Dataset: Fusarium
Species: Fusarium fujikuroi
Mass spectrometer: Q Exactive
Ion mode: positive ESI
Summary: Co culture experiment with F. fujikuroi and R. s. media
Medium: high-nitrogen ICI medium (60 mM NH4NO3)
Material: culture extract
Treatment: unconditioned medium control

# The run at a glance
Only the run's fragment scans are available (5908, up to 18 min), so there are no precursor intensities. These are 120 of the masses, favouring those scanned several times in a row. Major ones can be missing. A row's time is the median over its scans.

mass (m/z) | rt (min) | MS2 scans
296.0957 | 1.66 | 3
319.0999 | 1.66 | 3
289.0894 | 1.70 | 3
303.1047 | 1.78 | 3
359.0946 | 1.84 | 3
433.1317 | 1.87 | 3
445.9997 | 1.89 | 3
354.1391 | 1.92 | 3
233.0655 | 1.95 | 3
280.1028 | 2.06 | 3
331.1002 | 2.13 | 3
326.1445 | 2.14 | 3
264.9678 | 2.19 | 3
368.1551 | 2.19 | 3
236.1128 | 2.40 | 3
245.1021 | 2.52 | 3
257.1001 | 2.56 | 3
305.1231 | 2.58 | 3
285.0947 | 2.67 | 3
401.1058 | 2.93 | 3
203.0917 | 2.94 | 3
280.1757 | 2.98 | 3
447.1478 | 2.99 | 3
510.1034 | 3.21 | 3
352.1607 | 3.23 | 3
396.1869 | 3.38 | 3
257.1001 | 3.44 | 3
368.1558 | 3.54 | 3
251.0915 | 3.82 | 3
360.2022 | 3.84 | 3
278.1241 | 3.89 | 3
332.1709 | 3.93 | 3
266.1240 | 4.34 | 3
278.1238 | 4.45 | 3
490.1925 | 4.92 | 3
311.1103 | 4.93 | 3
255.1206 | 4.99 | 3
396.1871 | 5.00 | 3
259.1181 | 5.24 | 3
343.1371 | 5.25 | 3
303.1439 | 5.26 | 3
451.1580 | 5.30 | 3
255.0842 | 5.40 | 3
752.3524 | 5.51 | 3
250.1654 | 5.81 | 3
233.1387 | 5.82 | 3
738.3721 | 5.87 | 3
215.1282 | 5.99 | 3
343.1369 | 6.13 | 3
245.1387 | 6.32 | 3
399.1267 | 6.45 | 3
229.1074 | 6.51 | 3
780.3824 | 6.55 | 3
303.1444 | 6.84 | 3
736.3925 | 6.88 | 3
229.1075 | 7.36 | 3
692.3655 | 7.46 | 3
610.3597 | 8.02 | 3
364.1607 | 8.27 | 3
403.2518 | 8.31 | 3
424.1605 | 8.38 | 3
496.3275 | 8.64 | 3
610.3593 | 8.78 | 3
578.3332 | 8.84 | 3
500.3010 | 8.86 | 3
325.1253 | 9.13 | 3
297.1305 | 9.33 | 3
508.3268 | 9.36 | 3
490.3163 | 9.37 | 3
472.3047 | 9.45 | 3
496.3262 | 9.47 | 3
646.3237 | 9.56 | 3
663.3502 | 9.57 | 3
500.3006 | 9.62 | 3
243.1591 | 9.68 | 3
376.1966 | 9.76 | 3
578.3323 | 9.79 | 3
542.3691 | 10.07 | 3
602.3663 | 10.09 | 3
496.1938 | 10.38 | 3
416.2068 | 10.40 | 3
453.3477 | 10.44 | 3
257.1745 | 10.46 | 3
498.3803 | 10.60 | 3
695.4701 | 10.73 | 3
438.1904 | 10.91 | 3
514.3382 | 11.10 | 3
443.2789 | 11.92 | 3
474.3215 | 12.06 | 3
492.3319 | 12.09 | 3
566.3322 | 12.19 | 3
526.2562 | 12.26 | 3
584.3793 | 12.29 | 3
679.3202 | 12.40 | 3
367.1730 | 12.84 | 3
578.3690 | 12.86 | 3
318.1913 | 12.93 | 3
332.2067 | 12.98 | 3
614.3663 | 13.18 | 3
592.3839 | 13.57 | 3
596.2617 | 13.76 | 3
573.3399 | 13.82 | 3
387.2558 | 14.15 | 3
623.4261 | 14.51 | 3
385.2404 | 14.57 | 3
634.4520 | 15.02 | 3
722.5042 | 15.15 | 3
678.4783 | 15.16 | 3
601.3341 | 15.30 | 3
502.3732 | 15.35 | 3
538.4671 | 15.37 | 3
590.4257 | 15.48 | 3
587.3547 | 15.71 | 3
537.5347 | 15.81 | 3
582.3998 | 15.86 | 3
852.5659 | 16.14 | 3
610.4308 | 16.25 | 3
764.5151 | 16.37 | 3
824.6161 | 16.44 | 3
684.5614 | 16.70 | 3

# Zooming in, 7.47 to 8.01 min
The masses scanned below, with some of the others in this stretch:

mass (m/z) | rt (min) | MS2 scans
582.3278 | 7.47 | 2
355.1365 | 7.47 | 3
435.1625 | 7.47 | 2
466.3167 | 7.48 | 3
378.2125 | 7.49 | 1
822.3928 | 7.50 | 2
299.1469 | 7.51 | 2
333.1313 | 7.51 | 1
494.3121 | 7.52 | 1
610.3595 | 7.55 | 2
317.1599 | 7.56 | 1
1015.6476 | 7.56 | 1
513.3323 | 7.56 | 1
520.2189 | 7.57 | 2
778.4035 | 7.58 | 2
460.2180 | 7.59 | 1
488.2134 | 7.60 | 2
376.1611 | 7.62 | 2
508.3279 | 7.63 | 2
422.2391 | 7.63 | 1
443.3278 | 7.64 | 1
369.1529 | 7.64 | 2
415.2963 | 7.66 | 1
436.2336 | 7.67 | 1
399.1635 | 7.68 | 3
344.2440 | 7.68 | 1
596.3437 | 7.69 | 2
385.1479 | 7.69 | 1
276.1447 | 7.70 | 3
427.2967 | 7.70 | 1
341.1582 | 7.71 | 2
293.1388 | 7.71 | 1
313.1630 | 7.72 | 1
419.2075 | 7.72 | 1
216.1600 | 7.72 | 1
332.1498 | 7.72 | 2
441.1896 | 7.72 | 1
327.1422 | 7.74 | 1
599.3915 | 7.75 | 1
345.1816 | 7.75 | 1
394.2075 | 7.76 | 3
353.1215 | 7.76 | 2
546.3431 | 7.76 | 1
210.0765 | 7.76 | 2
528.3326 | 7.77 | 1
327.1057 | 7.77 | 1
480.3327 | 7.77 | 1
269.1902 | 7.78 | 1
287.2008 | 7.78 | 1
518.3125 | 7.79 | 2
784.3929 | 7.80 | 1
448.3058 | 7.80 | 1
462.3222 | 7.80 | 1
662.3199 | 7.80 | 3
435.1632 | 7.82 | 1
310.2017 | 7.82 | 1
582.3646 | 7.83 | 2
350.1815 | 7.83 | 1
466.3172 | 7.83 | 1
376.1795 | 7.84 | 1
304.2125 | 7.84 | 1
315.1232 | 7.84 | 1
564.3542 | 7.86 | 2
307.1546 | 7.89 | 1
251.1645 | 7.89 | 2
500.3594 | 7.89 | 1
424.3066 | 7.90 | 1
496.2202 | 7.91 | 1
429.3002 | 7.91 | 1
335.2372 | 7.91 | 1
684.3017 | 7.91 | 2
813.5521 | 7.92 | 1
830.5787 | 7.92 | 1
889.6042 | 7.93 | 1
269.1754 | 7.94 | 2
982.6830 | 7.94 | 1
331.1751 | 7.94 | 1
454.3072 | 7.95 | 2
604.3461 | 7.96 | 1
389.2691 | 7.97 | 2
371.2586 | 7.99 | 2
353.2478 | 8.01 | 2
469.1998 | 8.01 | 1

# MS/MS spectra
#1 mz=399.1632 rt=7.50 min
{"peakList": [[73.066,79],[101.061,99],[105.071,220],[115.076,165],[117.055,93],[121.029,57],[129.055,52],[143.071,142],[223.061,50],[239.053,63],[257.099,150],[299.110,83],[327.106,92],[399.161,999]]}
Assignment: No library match. No formula scored well. Fragments with one fitting formula: 117.055 C5H9O3+, 115.076 C6H11O2+, 105.071 C8H9+, 101.061 C5H9O2+, 73.066 C4H9O+.

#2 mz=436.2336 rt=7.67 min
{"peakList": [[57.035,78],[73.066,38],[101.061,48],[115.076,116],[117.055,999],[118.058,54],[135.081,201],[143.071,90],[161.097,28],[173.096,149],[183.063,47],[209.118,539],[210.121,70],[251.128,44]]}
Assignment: Assigned ions: 209.118 C12H17O3+, 117.055 C5H9O3+. Ion C23H34NO7+, likely [M+NH4]+ of C23H30O7; structure open. Confidence 0.96. Class: Benzene and substituted derivatives.
Possible structures for C23H30O7 [M+NH4]+ (probability): 0.20 CC(=O)OCC(O)COc1ccc(C(C)(C)c2ccc(OCC(O)CO)cc2)cc1 (in silico); 0.04 CC(=O)OC(CO)COc1ccc(C(C)(C)c2ccc(OCC(O)CO)cc2)cc1 (in silico); 0.76 something else

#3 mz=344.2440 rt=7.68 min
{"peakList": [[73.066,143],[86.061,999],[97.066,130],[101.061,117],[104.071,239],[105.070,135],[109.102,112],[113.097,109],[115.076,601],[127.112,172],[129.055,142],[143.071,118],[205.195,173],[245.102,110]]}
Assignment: Assigned ions: 115.076 C6H11O2+, 86.061 C4H8NO+. Ion C18H34NO5+, likely [M+H]+ of C18H33NO5; structure open. Confidence 0.97. Class: Carboxylic acids and derivatives.
Possible structures for C18H33NO5 [M+H]+ (probability): 0.16 O=C(O)CCCCCCCCCCCCC(=O)NCCCC(=O)O (in silico); 0.84 something else

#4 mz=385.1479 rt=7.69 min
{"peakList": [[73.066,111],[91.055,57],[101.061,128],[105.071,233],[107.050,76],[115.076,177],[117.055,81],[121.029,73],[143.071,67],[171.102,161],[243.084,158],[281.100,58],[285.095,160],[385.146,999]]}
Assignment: Best ion formula, uncertain: C16H26NaO9+. Another ion of the same compound would help confirm this. Confidence 0.72.

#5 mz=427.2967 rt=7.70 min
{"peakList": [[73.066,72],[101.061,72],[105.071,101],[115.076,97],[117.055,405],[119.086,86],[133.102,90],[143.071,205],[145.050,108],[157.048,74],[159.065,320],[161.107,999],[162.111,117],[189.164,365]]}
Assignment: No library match. No formula scored well. Fragments with one fitting formula: 161.107 C10H13N2+, 133.102 C10H13+, 117.055 C5H9O3+, 115.076 C6H11O2+, 105.071 C8H9+.

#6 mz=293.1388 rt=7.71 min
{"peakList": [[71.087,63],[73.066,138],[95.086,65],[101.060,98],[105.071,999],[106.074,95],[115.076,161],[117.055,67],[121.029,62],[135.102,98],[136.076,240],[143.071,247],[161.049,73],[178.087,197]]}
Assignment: Best ion formula, uncertain: C16H21O5+. Confidence 0.72.

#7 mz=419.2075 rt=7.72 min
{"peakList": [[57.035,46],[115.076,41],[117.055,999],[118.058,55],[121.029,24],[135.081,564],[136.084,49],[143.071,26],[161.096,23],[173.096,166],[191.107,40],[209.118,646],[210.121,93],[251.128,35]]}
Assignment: Comes out with scan 2, and together they fit one molecule, C23H30O7, as [M+NH4]+ there and [M+H]+ here. The ion is then C23H31O7+.
Possible structures for C23H30O7 [M+H]+ (probability): 0.14 CC(=O)OCC(O)COc1ccc(C(C)(C)c2ccc(OCC(O)CO)cc2)cc1 (in silico); 0.05 CC(=O)OC(CO)COc1ccc(C(C)(C)c2ccc(OCC(O)CO)cc2)cc1 (in silico); 0.81 something else

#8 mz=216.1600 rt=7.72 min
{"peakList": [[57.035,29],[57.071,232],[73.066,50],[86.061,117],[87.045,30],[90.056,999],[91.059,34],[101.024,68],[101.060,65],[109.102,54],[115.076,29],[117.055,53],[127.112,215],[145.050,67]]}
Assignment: Fragments: 90.056 C3H8NO2+, 57.071 C4H9+. Ion C11H22NO3+, likely [M+H]+ of C11H21NO3; structure open. Confidence 0.99. Class: Carboxylic acids and derivatives.

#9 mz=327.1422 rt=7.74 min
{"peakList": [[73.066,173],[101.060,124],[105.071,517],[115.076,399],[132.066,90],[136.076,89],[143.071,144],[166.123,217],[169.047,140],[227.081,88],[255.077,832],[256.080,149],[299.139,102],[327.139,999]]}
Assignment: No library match. No formula scored well. Fragments with one fitting formula: 132.066 C5H10NO3+, 105.071 C8H9+, 101.060 C5H9O2+, 73.066 C4H9O+.

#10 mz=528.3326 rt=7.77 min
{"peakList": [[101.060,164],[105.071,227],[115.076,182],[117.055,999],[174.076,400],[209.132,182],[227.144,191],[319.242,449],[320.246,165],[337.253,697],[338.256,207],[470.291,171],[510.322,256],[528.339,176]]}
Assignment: Precursor ion composition C31H46NO6+; no structure assigned.

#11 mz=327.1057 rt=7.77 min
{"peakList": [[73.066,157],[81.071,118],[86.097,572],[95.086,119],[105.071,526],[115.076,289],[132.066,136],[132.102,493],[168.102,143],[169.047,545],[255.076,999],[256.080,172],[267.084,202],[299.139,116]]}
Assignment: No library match. No formula scored well. Fragments with one fitting formula: 132.066 C5H10NO3+, 105.071 C8H9+, 95.086 C7H11+, 86.097 C5H12N+, 73.066 C4H9O+.

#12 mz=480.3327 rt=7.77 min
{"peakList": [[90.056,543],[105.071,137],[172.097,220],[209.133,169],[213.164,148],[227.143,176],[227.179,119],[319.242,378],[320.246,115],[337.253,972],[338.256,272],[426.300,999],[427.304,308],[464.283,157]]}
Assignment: Tentative: Ala-CA (C27H45NO6, [M+H]+), CC(NC(=O)CCC(C)C1CCC2C3C(O)CC4CC(O)CCC4(C)C3CC(O)C12C)C(=O)O, or a close isomer.

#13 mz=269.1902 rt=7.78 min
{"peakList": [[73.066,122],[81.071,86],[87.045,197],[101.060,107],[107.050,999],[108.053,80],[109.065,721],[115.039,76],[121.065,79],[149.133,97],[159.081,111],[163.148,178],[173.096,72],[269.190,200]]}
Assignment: Fragment formulas: 163.148 C12H19+, 109.065 C7H9O+, 107.050 C7H7O+. The ion is C19H25O+. Confidence 0.99.

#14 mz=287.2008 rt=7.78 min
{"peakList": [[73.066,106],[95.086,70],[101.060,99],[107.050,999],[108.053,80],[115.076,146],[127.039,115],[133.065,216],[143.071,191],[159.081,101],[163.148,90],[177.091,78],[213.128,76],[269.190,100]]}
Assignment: Assigned product ions: 133.065 C9H9O+, 107.050 C7H7O+. The ion is C19H27O2+. Confidence 1.00.

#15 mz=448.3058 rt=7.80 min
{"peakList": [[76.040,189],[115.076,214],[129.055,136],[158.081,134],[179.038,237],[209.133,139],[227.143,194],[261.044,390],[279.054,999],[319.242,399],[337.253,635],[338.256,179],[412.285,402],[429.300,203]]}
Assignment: The ion is C26H42NO5+. Confidence 1.00. Class: Steroids and steroid derivatives.

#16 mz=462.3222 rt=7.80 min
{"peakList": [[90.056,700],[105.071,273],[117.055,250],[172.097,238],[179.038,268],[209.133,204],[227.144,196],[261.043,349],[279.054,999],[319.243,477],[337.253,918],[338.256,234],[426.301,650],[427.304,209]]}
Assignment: The ion is C27H44NO5+. Confidence 0.99.

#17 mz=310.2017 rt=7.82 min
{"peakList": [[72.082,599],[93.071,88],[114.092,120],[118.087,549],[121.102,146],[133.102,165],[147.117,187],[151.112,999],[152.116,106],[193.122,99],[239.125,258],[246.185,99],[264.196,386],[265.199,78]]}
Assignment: Level 3: related to the [M+H]+ ion of JA-L-Ile, CCC=CCC1C(=O)CCC1CC(=O)NC(C(=O)O)C(C)CC, with -CH2 (-14.0157 Da). Ion C17H28NO4+, neutral C17H27NO4. Treat the relationship as a lead only.

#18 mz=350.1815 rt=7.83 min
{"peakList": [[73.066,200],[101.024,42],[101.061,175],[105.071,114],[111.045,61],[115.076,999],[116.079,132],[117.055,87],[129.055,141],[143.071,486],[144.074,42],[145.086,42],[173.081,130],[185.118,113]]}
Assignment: Ion C15H28NO8+, likely [M+NH4]+ of C15H24O8; structure open. Confidence 0.86.

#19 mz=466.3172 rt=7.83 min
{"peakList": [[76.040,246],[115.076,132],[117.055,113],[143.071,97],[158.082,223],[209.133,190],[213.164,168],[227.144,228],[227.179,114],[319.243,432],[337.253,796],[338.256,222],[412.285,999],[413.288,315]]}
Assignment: Tentative: glycocholic acid (C26H43NO6, [M+H]+), CC(CCC(=O)NCC(=O)O)C1CCC2C3C(O)CC4CC(O)CCC4(C)C3CC(O)C12C, or a close isomer.

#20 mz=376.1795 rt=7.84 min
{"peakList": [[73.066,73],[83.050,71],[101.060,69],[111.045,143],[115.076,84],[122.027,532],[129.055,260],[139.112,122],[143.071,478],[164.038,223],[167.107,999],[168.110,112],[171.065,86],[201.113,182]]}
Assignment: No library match. Tentative formulas, best first: C17H30NO6S+, score 0.45. Fragments with one fitting formula: 111.045 C6H7O2+, 101.060 C5H9O2+, 83.050 C5H7O+, 73.066 C4H9O+.

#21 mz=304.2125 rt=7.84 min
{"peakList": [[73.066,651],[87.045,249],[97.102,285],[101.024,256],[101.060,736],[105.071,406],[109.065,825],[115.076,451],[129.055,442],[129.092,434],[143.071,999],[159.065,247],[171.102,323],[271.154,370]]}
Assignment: Fragments: 109.065 C7H9O+, 101.060 C5H9O2+, 73.066 C4H9O+. Best ion formula, uncertain: C15H30NO5+. Confidence 0.56.

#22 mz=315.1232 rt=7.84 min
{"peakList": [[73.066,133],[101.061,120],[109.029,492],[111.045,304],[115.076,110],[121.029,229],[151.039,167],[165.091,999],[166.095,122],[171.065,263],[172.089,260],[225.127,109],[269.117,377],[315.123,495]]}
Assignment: Assigned ions: 269.117 C17H17O3+, 171.065 C8H11O4+, 165.091 C10H13O2+, 121.029 C7H5O2+, 111.045 C6H7O2+, 109.029 C6H5O2+. Best ion formula, uncertain: C18H19O5+. Confidence 0.72.

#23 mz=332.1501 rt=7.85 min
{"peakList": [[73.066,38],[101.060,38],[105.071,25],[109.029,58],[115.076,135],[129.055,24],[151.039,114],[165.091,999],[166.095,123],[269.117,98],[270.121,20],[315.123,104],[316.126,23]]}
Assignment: Best ion formula, uncertain: C18H22NO5+. Confidence 0.51.

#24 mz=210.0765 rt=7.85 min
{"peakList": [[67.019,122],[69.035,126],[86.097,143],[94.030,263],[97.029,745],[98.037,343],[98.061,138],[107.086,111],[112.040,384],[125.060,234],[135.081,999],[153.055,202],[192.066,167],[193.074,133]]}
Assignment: Best ion formula, uncertain: C10H12NO4+. Confidence 0.90.

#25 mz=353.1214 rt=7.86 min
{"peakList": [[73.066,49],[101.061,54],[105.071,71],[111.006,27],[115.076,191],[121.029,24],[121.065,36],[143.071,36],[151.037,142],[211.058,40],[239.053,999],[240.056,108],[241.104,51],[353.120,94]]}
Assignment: Fragment formulas: 239.053 C9H12NaO6+, 151.037 C6H8NaO3+, 115.076 C6H11O2+, 105.071 C8H9+. Best ion formula, uncertain: C15H22NaO8+. Confidence 0.53.

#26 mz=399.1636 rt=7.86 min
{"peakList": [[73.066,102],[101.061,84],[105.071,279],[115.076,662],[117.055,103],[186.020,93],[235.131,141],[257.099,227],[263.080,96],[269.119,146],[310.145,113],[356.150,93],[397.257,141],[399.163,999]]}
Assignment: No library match. No formula scored well. Fragments with one fitting formula: 117.055 C5H9O3+, 115.076 C6H11O2+, 105.071 C8H9+, 101.061 C5H9O2+, 73.066 C4H9O+.

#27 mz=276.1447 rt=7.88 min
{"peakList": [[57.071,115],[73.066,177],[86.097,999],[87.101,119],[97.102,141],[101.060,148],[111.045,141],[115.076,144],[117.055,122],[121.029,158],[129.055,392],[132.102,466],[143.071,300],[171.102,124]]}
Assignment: Best ion formula, uncertain: C12H22NO6+. Another ion of the same compound would help confirm this. Confidence 0.82.

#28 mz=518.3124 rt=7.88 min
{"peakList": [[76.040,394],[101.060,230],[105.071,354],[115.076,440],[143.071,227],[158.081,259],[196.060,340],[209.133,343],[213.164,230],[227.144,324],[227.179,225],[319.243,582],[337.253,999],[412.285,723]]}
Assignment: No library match. No formula scored well. Fragments with one fitting formula: 105.071 C8H9+, 101.060 C5H9O2+, 76.040 C2H6NO2+.

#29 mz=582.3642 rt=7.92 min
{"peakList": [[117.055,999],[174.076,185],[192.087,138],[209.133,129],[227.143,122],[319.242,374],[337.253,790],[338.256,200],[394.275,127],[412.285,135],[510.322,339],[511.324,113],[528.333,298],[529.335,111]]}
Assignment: Fragments: 319.242 C24H31+, 117.055 C5H9O3+. Best ion formula, uncertain: C31H52NO9+. Confidence 0.67.

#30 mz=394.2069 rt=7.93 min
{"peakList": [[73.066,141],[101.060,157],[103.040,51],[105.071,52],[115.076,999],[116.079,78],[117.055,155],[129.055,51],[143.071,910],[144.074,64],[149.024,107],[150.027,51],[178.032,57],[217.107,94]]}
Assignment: Peaks explained: 115.076 C6H11O2+, 101.060 C5H9O2+. Best ion formula, uncertain: C17H32NO9+. Confidence 0.64.

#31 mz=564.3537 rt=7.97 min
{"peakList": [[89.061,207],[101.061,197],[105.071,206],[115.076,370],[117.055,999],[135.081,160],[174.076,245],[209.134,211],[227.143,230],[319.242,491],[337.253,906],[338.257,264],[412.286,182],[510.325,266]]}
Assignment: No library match. Tentative formulas, best first: C31H50NO8+, score 0.72. Neutral losses: 3 H2O to 510.325. Fragments with one fitting formula: 117.055 C5H9O3+, 115.076 C6H11O2+, 105.071 C8H9+, 101.061 C5H9O2+, 89.061 C4H9O2+.

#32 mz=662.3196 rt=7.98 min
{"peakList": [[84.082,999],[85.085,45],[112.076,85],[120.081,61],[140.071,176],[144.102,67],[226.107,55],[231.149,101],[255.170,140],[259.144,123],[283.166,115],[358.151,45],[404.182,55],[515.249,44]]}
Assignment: Peaks explained: 140.071 C7H10NO2+, 84.082 C5H10N+. Best ion formula, uncertain: C35H44N5O8+. Confidence 0.77. Class: Carboxylic acids and derivatives.

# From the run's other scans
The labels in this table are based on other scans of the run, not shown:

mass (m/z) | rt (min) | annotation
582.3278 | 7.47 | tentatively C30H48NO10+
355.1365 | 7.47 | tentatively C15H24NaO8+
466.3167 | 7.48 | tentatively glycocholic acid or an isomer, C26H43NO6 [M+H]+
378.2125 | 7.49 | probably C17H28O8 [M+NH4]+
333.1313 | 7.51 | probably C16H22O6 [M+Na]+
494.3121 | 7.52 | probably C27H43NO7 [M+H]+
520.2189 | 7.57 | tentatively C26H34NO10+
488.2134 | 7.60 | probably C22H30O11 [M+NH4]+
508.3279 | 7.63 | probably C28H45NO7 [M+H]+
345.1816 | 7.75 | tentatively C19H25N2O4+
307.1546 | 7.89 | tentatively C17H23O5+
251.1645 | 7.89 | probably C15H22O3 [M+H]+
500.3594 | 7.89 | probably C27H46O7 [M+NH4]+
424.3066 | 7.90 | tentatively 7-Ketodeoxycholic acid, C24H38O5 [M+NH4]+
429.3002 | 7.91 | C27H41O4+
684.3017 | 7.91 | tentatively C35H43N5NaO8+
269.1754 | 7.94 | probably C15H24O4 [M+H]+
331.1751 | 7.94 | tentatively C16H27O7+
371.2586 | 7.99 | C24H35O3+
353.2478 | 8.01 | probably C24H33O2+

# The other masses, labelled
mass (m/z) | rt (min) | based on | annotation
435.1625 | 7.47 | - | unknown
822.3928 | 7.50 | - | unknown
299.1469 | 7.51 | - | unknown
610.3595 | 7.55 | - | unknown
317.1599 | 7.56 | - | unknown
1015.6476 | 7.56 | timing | probably [2M+H]+ of the molecule that gives 508.3279 (C28H45NO7)
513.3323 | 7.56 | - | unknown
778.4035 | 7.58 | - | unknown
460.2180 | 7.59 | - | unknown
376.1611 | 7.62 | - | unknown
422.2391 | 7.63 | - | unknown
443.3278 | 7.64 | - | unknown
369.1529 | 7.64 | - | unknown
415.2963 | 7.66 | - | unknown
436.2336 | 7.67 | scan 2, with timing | probably [M+NH4]+ of the molecule that gives 419.2075 (C23H30O7)
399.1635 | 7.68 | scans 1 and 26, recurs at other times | unknown (perhaps background, or a peak's tail)
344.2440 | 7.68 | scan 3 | probably C18H33NO5 [M+H]+
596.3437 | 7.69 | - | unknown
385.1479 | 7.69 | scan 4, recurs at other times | tentatively C16H26NaO9+ (perhaps background, or a peak's tail)
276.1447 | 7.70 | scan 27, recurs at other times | tentatively C12H22NO6+ (perhaps background, or a peak's tail)
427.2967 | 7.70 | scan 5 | unknown
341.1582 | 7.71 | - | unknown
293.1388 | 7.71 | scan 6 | tentatively C16H21O5+
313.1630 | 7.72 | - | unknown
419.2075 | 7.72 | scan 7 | probably C23H30O7 [M+H]+
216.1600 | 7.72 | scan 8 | probably C11H21NO3 [M+H]+
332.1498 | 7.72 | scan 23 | tentatively C18H22NO5+
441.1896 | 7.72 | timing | probably [M+Na]+ of the molecule that gives 419.2075 (C23H30O7)
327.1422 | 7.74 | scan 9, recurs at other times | unknown (perhaps background, or a peak's tail)
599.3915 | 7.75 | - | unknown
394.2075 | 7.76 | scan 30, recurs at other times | tentatively C17H32NO9+ (perhaps background, or a peak's tail)
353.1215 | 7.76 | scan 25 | tentatively C15H22NaO8+
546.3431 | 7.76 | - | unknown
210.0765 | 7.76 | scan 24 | tentatively C10H12NO4+
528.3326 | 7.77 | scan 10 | C31H46NO6+
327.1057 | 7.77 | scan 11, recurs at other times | unknown (perhaps background, or a peak's tail)
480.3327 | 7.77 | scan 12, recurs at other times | tentatively Ala-CA or an isomer, C27H45NO6 [M+H]+ (perhaps background, or a peak's tail)
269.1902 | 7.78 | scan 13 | C19H25O+
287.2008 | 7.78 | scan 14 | C19H27O2+
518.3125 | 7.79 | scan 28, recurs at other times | unknown (perhaps background, or a peak's tail)
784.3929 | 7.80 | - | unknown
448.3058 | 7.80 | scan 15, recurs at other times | C26H42NO5+ (perhaps background, or a peak's tail)
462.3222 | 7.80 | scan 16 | C27H44NO5+
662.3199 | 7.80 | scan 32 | tentatively C35H44N5O8+
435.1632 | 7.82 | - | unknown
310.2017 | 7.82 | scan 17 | probably C17H27NO4 [M+H]+
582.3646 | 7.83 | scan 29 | tentatively C31H52NO9+
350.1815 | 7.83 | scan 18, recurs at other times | probably C15H24O8 [M+NH4]+ (perhaps background, or a peak's tail)
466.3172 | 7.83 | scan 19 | tentatively glycocholic acid or an isomer, C26H43NO6 [M+H]+
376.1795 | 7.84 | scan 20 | unknown
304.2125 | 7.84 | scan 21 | tentatively C15H30NO5+
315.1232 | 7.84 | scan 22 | tentatively C18H19O5+
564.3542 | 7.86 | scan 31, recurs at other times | unknown (perhaps background, or a peak's tail)
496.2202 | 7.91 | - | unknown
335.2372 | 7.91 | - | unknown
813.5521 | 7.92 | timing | probably [2M+H]+ of the molecule that gives 424.3066 (tentatively 7-Ketodeoxycholic acid)
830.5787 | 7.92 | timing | probably [2M+NH4]+ of the molecule that gives 424.3066 (tentatively 7-Ketodeoxycholic acid)
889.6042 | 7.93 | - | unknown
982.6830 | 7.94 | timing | probably [2M+NH4]+ of the molecule that gives 500.3594 (C27H46O7)
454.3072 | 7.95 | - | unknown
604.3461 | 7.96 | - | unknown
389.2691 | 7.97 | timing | probably [M+H-H2O]+ of the molecule that gives 424.3066 (tentatively 7-Ketodeoxycholic acid)
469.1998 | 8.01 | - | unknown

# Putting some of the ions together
- At 7.63 min, 2 masses probably come from one molecule, C28H45NO7: 508.3279 [M+H]+ and 1015.6476 [2M+H]+.
- At 7.72 min, 3 masses probably come from one molecule, C23H30O7: 419.2075 [M+H]+, 441.1896 [M+Na]+ and 436.2336 [M+NH4]+.
- At 7.89 min, 2 masses probably come from one molecule, C27H46O7: 500.3594 [M+NH4]+ and 982.6830 [2M+NH4]+.
- At 7.90 min, 4 masses probably come from one molecule, tentatively 7-Ketodeoxycholic acid (C24H38O5): 424.3066 [M+NH4]+, 389.2691 [M+H-H2O]+, 813.5521 [2M+H]+ and 830.5787 [2M+NH4]+.